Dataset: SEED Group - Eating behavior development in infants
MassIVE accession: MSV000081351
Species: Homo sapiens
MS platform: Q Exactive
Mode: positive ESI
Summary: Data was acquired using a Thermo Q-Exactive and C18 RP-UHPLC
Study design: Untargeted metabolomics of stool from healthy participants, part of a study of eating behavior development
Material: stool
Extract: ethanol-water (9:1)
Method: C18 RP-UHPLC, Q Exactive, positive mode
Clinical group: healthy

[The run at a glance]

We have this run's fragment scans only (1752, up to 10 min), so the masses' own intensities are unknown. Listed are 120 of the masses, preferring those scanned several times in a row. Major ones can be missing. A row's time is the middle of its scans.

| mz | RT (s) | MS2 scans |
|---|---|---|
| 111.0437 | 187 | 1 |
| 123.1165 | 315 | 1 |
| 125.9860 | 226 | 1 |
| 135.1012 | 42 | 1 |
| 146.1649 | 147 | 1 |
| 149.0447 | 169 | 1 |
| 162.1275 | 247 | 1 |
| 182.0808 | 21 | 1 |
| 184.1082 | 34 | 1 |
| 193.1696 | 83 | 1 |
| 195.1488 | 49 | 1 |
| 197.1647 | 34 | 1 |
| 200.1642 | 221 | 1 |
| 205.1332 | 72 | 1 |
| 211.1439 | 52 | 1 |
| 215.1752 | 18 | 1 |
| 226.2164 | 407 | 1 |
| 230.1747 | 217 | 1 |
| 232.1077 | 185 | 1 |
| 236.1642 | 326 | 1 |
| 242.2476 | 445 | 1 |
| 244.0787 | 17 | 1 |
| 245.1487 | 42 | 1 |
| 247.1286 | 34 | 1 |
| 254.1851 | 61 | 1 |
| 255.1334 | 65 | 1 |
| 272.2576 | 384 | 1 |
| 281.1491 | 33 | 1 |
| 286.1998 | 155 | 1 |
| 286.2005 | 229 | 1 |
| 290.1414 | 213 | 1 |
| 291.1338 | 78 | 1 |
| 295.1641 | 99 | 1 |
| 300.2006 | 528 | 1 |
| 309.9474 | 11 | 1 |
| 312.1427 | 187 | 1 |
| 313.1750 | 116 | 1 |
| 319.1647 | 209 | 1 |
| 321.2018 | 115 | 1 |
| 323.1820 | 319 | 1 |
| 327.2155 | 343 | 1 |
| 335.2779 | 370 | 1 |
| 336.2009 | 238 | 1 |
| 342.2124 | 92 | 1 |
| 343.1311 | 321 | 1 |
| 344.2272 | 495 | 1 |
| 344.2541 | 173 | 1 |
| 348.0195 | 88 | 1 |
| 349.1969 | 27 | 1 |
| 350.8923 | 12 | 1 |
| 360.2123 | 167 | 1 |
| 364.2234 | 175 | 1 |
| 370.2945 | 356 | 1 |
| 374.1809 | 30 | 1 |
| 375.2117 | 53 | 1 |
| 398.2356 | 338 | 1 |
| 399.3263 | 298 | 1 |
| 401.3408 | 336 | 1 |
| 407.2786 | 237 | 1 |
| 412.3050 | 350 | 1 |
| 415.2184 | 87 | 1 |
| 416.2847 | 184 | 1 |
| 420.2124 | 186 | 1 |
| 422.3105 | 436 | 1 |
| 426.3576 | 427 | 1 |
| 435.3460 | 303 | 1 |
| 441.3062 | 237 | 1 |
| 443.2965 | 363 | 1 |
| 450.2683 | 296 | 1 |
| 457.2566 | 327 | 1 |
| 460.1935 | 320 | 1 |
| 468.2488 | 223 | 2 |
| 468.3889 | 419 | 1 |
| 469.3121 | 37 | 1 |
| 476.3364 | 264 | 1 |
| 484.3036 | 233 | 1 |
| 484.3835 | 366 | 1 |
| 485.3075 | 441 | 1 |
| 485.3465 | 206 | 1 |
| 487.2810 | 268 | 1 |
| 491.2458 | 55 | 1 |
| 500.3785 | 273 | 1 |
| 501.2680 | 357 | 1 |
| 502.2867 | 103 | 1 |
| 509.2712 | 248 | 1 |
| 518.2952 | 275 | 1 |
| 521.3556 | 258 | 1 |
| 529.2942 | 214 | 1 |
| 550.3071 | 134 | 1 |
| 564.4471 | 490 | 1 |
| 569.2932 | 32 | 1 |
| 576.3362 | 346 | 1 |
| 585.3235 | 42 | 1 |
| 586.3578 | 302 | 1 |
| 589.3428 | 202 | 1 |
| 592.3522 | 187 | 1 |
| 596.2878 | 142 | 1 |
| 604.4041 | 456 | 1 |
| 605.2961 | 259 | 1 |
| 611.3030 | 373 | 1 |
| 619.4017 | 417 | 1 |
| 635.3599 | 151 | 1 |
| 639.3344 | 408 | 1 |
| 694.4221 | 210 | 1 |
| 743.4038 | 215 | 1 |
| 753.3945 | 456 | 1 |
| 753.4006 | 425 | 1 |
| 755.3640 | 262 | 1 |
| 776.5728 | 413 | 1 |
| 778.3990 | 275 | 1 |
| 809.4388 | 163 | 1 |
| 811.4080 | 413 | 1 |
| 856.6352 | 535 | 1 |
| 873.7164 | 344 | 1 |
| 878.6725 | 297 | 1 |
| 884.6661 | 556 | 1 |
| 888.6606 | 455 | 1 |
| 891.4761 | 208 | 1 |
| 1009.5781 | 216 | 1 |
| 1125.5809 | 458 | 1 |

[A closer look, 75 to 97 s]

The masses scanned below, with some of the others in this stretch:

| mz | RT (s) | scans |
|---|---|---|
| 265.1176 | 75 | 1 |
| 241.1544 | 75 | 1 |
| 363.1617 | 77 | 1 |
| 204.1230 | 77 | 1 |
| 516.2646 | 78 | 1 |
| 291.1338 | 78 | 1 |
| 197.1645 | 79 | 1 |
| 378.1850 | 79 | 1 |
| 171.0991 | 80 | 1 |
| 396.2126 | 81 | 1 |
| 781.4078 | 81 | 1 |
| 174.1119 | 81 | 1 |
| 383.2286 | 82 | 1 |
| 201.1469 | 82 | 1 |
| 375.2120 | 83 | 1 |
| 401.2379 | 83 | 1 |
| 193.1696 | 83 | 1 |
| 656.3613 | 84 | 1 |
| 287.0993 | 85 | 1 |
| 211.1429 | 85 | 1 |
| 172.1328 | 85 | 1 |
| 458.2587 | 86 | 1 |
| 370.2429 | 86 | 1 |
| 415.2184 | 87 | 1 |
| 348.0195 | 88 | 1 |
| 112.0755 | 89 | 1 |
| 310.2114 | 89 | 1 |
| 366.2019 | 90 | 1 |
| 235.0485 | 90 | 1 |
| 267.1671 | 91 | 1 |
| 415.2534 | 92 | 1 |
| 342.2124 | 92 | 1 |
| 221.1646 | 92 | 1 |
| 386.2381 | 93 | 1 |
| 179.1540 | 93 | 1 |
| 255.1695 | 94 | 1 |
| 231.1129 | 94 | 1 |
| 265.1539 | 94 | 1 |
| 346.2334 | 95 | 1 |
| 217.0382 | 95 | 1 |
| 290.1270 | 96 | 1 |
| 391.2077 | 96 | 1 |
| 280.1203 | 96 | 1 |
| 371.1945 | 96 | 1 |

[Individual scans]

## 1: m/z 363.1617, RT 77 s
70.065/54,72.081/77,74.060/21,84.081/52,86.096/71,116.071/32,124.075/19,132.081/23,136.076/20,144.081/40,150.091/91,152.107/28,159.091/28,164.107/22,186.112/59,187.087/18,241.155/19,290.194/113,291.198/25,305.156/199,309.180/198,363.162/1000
Fragments with one fitting formula: 164.107 C10H14NO+, 159.091 C10H11N2+, 152.107 C9H14NO+, 150.091 C9H12NO+, 144.081 C10H10N+, 136.076 C8H10NO+, 132.081 C9H10N+, 116.071 C5H10NO2+, 86.096 C5H12N+, 84.081 C5H10N+, 74.060 C3H8NO+, 72.081 C4H10N+, 70.065 C4H8N+. Formula: undetermined. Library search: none.

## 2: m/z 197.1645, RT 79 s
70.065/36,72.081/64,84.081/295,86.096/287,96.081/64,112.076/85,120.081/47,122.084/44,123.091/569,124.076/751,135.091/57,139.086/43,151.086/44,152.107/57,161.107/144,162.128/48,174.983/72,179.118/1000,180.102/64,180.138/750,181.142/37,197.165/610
Composition C11H21N2O+; not identified further.
Peak formulas, by exact mass:
  197.165 C11H21N2O+ (precursor)
  180.138 C11H18NO+
  162.128 C11H16N+
  152.107 C9H14NO+
  139.086 C7H11N2O+
  135.091 C8H11N2+
  124.076 C7H10NO+
  123.091 C7H11N2+
  120.081 C8H10N+
  112.076 C6H10NO+
  96.081 C6H10N+
  86.096 C5H12N+
  84.081 C5H10N+
  72.081 C4H10N+

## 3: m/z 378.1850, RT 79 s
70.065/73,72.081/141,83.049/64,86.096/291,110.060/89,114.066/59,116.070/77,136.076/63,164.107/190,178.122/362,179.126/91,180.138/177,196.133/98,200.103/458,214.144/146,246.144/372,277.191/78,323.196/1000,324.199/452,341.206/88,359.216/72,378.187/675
Precursor loses C5H8O4 to 246.144. Fragments with one fitting formula: 164.107 C10H14NO+, 136.076 C8H10NO+, 116.070 C5H10NO2+, 114.066 C4H8N3O+, 110.060 C6H8NO+, 86.096 C5H12N+, 83.049 C5H7O+, 72.081 C4H10N+, 70.065 C4H8N+. Formula: undetermined. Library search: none.

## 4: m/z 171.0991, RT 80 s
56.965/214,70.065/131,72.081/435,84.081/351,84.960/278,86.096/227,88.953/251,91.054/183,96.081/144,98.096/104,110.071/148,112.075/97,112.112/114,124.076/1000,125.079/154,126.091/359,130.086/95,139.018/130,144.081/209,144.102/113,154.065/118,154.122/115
Fragments with one fitting formula: 130.086 C6H12NO2+, 126.091 C7H12NO+, 124.076 C7H10NO+, 110.071 C5H8N3+, 98.096 C6H12N+, 96.081 C6H10N+. Formula: undetermined. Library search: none.

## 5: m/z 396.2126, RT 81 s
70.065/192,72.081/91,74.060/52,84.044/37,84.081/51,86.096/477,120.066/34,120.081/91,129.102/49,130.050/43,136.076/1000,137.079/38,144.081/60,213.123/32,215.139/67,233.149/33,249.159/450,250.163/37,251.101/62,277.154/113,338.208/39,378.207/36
Tentatively Tyr-Leu-Thr, CC(C)CC(NC(=O)C(N)Cc1ccc(O)cc1)C(=O)NC(C(=O)O)C(C)O or a related isomer (C19H29N3O6, [M+H]+).
Peak formulas, by exact mass:
  277.154 C15H21N2O3+
  249.159 C14H21N2O2+
  215.139 C10H19N2O3+
  144.081 C10H10N+
  136.076 C8H10NO+
  130.050 C5H8NO3+
  129.102 C6H13N2O+
  120.081 C8H10N+
  86.096 C5H12N+
  84.081 C5H10N+
  74.060 C3H8NO+
  72.081 C4H10N+
  70.065 C4H8N+

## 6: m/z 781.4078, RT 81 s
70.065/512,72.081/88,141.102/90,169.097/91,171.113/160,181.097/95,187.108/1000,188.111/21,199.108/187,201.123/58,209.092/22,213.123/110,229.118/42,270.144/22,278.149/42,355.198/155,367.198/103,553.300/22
Tentative composition C35H57N8O12+.
Peak formulas, by exact mass:
  278.149 C14H20N3O3+
  213.123 C10H17N2O3+
  201.123 C9H17N2O3+
  199.108 C9H15N2O3+
  187.108 C8H15N2O3+
  181.097 C9H13N2O2+
  171.113 C8H15N2O2+
  169.097 C8H13N2O2+
  141.102 C7H13N2O+
  72.081 C4H10N+
  70.065 C4H8N+

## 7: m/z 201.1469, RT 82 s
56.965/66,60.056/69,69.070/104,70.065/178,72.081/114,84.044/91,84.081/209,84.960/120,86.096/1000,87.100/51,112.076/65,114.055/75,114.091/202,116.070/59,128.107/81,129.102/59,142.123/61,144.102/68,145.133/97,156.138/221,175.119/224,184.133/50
Fragments with one fitting formula: 156.138 C9H18NO+, 145.133 C7H17N2O+, 144.102 C7H14NO2+, 142.123 C8H16NO+, 129.102 C6H13N2O+, 128.107 C7H14NO+, 69.070 C5H9+. Formula: undetermined. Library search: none.

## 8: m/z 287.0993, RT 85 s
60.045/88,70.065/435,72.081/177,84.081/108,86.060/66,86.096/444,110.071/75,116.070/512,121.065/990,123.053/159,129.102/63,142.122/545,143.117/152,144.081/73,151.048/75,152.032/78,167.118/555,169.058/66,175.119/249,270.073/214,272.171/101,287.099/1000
Tentatively Phenylacetylglutamine, NC(=O)CCC(NC(=O)Cc1ccccc1)C(=O)O or a related isomer (C13H16N2O4, [M+Na]+). This scan alone may not settle the call.
Candidates for C13H16N2O4 [M+Na]+, with the chance of each:
  Phenylacetylglutamine, NC(=O)CCC(NC(=O)Cc1ccccc1)C(=O)O: 19%
  something else: 81%
Peak formulas, by exact mass:
  287.099 C13H16N2NaO4+ (precursor)
  270.073 C13H13NNaO4+
  169.058 C5H10N2NaO3+
  167.118 C9H15N2O+
  152.032 C5H7NNaO3+
  151.048 C5H8N2NaO2+
  144.081 C10H10N+
  129.102 C6H13N2O+
  123.053 C4H8N2NaO+
  121.065 C8H9O+
  116.070 C5H10NO2+
  86.096 C5H12N+
  86.060 C4H8NO+
  84.081 C5H10N+
  72.081 C4H10N+
  70.065 C4H8N+
  60.045 C2H6NO+

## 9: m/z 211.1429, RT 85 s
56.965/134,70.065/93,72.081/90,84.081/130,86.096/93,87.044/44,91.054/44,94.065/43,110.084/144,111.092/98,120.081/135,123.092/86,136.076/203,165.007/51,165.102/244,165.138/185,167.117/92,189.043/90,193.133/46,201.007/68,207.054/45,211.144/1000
Tentative composition C11H19N2O2+. This scan alone may not settle the call.
Peak formulas, by exact mass:
  211.144 C11H19N2O2+ (precursor)
  193.133 C11H17N2O+
  167.117 C9H15N2O+
  165.138 C10H17N2+
  165.102 C9H13N2O+
  136.076 C8H10NO+
  123.092 C7H11N2+
  120.081 C8H10N+
  111.092 C6H11N2+
  94.065 C6H8N+
  91.054 C7H7+
  87.044 C4H7O2+
  86.096 C5H12N+
  84.081 C5H10N+
  72.081 C4H10N+
  70.065 C4H8N+

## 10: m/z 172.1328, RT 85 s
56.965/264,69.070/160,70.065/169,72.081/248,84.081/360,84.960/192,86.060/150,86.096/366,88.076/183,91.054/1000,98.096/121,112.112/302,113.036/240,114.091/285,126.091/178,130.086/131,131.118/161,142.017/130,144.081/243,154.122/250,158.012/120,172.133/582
Composition C9H18NO2+; not identified further.
Peak formulas, by exact mass:
  172.133 C9H18NO2+ (precursor)
  154.122 C9H16NO+
  130.086 C6H12NO2+
  126.091 C7H12NO+
  114.091 C6H12NO+
  112.112 C7H14N+
  98.096 C6H12N+
  91.054 C7H7+
  88.076 C4H10NO+
  86.096 C5H12N+
  86.060 C4H8NO+
  84.081 C5H10N+
  72.081 C4H10N+
  70.065 C4H8N+
  69.070 C5H9+

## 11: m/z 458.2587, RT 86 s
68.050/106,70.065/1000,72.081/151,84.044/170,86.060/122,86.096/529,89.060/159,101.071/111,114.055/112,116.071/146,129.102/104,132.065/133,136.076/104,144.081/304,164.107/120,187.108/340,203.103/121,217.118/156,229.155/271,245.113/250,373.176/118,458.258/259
Ion C19H40NO11+, likely [M+H]+ of C19H39NO11; structure open. Likely class: Carboxylic acids and derivatives. This scan alone may not settle the call.
Peak formulas, by exact mass:
  458.258 C19H40NO11+ (precursor)
  164.107 C10H14NO+
  144.081 C10H10N+
  136.076 C8H10NO+
  132.065 C5H10NO3+
  116.071 C5H10NO2+
  114.055 C5H8NO2+
  89.060 C4H9O2+
  86.096 C5H12N+
  86.060 C4H8NO+
  84.044 C4H6NO+
  72.081 C4H10N+
  70.065 C4H8N+
  68.050 C4H6N+

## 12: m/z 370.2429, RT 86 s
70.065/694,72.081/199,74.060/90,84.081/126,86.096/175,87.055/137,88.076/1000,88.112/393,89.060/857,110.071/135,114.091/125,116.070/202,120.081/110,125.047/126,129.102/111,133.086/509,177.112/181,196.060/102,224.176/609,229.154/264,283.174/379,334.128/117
Tentative composition C16H36NO8+.
Candidates for C16H35NO8 [M+H]+, with the chance of each:
  OCCNCCOCCOCCOCCOCCOCCOCCO: 20%
  NCCOCCOCCOCCOCCOCCOCCOCCO: 18%
  something else: 62%
Peak formulas, by exact mass:
  283.174 C12H27O7+
  177.112 C8H17O4+
  133.086 C6H13O3+
  125.047 C6H7NO2+•
  120.081 C8H10N+
  116.070 C5H10NO2+
  114.091 C6H12NO+
  89.060 C4H9O2+
  88.112 C5H14N+
  88.076 C4H10NO+
  86.096 C5H12N+
  84.081 C5H10N+
  74.060 C3H8NO+
  72.081 C4H10N+
  70.065 C4H8N+

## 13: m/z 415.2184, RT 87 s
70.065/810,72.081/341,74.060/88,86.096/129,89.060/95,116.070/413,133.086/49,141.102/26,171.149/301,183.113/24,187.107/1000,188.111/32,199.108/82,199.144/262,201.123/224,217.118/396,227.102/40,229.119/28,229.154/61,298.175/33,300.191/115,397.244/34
Ion C18H31N4O7+, likely [M+H]+ of C18H30N4O7; structure open.
Peak formulas, by exact mass:
  300.191 C14H26N3O4+
  229.154 C11H21N2O3+
  217.118 C9H17N2O4+
  201.123 C9H17N2O3+
  199.144 C10H19N2O2+
  199.108 C9H15N2O3+
  187.107 C8H15N2O3+
  171.149 C9H19N2O+
  133.086 C6H13O3+
  116.070 C5H10NO2+
  89.060 C4H9O2+
  86.096 C5H12N+
  74.060 C3H8NO+
  72.081 C4H10N+
  70.065 C4H8N+

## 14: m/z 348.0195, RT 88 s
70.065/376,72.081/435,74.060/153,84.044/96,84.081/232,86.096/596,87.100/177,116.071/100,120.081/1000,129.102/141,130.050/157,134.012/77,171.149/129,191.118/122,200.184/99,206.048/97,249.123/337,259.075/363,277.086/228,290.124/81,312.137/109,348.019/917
Tentative composition C11H11N5NaO3S2+. This ion alone may not settle the call.

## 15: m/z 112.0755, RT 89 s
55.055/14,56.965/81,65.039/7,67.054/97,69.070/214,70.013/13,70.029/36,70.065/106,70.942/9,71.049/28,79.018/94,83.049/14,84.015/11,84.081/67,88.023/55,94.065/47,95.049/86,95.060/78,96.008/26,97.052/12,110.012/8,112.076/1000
Composition C6H10NO+; not identified further.
Peak formulas, by exact mass:
  112.076 C6H10NO+ (precursor)
  95.049 C6H7O+
  94.065 C6H8N+
  84.081 C5H10N+
  83.049 C5H7O+
  71.049 C4H7O+
  70.065 C4H8N+
  70.029 C3H4NO+
  69.070 C5H9+
  67.054 C5H7+
  55.055 C4H7+

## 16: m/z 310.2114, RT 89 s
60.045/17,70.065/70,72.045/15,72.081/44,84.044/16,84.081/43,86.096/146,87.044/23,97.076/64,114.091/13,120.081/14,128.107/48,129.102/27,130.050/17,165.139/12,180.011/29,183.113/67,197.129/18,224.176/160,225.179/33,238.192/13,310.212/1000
Tentative formulas, best first: C16H28N3O3+ 0.83. Top candidate: [M+H]+ of C16H27N3O3. Assuming C16H28N3O3+: assigned ions: 238.192 C13H24N3O+, 224.176 C12H22N3O+, 197.129 C10H17N2O2+, 183.113 C9H15N2O2+, 165.139 C10H17N2+, 130.050 C5H8NO3+, 129.102 C6H13N2O+, 128.107 C7H14NO+, 120.081 C8H10N+, 114.091 C6H12NO+, 97.076 C5H9N2+, 87.044 C4H7O2+, 86.096 C5H12N+, 84.081 C5H10N+, 84.044 C4H6NO+, 72.081 C4H10N+, 72.045 C3H6NO+, 70.065 C4H8N+, 60.045 C2H6NO+. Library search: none.

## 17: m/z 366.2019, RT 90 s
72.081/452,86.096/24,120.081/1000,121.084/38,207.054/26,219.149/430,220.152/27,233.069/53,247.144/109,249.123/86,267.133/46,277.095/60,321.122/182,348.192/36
Ion C18H28N3O5+, likely [M+H]+ of C18H27N3O5; structure open.
Peak formulas, by exact mass:
  267.133 C13H19N2O4+
  249.123 C13H17N2O3+
  247.144 C14H19N2O2+
  219.149 C13H19N2O+
  120.081 C8H10N+
  72.081 C4H10N+

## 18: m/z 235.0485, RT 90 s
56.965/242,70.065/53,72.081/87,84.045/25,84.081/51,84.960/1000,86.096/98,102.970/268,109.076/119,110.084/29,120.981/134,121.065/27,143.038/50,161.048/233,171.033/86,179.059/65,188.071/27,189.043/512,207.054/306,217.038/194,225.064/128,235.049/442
Probably not a sample metabolite as such: calcium adduct ion, CaC7H15O6+.

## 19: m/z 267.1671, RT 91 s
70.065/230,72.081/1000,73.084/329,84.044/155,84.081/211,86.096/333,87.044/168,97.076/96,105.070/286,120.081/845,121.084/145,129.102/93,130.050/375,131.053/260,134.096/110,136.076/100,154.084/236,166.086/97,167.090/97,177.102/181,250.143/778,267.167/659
Ion C12H24N2NaO3+, likely [M+Na]+ of C12H24N2O3; structure open. This scan alone may not settle the call.
Candidates for C12H24N2O3 [M+Na]+, with the chance of each:
  Isoleucylisoleucine, CCC(C)C(N)C(=O)NC(C(=O)O)C(C)CC: 5%
  H-Ile-Leu-OH, CCC(C)C(N)C(=O)NC(CC(C)C)C(=O)O: 3%
  Leucylleucine, CC(C)CC(N)C(=O)NC(CC(C)C)C(=O)O: 3%
  something else: 89%
Peak formulas, by exact mass:
  267.167 C12H24N2NaO3+ (precursor)
  166.086 C9H12NO2+
  154.084 C6H13NNaO2+
  136.076 C8H10NO+
  134.096 C9H12N+
  130.050 C5H8NO3+
  129.102 C6H13N2O+
  120.081 C8H10N+
  105.070 C8H9+
  97.076 C5H9N2+
  87.044 C4H7O2+
  86.096 C5H12N+
  84.081 C5H10N+
  84.044 C4H6NO+
  72.081 C4H10N+
  70.065 C4H8N+

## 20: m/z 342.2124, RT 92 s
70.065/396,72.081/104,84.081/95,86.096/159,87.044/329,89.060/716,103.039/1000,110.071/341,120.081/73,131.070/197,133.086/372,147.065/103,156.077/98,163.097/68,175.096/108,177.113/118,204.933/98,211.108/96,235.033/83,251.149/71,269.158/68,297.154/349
Tentative composition C14H32NO8+.
Peak formulas, by exact mass:
  297.154 C12H25O8+
  269.158 C11H25O7+
  251.149 C11H23O6+
  175.096 C8H15O4+
  163.097 C7H15O4+
  147.065 C6H11O4+
  133.086 C6H13O3+
  131.070 C6H11O3+
  103.039 C4H7O3+
  89.060 C4H9O2+
  87.044 C4H7O2+

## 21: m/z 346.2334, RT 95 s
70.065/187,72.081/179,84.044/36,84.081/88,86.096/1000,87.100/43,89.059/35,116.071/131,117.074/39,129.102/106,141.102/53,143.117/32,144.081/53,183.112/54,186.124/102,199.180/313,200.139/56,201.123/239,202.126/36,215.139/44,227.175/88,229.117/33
Ion C16H32N3O5+, likely [M+H]+ of C16H31N3O5; structure open.
Peak formulas, by exact mass:
  227.175 C12H23N2O2+
  215.139 C10H19N2O3+
  201.123 C9H17N2O3+
  200.139 C9H18N3O2+
  199.180 C11H23N2O+
  186.124 C8H16N3O2+
  183.112 C9H15N2O2+
  144.081 C10H10N+
  141.102 C7H13N2O+
  129.102 C6H13N2O+
  116.071 C5H10NO2+
  86.096 C5H12N+
  84.081 C5H10N+
  72.081 C4H10N+
  70.065 C4H8N+

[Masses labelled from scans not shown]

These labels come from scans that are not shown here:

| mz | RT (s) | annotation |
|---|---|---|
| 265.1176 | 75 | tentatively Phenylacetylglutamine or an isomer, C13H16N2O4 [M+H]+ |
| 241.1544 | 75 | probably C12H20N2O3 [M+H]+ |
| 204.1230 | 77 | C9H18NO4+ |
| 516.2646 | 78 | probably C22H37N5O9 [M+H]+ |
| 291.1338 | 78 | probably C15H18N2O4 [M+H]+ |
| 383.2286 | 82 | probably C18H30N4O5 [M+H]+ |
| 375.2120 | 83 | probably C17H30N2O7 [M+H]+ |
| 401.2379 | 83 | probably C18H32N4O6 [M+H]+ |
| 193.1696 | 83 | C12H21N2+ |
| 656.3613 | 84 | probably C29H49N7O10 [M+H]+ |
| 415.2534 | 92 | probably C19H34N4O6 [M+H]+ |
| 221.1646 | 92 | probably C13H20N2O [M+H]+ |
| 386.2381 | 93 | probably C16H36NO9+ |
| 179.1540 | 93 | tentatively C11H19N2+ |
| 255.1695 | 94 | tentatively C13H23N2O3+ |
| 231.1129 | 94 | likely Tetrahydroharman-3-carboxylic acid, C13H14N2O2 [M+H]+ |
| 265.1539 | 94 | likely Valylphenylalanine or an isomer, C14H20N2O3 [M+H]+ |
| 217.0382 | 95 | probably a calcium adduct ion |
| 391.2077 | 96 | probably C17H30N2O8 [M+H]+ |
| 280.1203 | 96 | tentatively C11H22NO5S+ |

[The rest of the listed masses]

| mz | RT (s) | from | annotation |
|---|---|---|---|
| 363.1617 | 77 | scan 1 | unknown |
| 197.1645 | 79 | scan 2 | C11H21N2O+ |
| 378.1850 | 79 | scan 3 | unknown |
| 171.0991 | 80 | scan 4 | unknown |
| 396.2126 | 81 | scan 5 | tentatively Tyr-Leu-Thr or an isomer, C19H29N3O6 [M+H]+ |
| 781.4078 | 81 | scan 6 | tentatively C35H57N8O12+ |
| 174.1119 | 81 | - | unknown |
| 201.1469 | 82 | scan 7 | unknown |
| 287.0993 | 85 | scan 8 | tentatively Phenylacetylglutamine or an isomer, C13H16N2O4 [M+Na]+ |
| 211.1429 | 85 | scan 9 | tentatively C11H19N2O2+ |
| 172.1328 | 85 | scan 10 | C9H18NO2+ |
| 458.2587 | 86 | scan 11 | probably C19H39NO11 [M+H]+ |
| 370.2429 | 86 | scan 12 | tentatively C16H36NO8+ |
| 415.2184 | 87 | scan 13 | probably C18H30N4O7 [M+H]+ |
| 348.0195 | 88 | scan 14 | tentatively C11H11N5NaO3S2+ |
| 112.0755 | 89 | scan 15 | C6H10NO+ |
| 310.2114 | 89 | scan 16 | unknown |
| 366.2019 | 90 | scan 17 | probably C18H27N3O5 [M+H]+ |
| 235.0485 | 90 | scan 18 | probably a calcium adduct ion |
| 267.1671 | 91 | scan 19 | probably C12H24N2O3 [M+Na]+ |
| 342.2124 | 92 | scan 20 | tentatively C14H32NO8+ |
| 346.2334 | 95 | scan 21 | probably C16H31N3O5 [M+H]+ |
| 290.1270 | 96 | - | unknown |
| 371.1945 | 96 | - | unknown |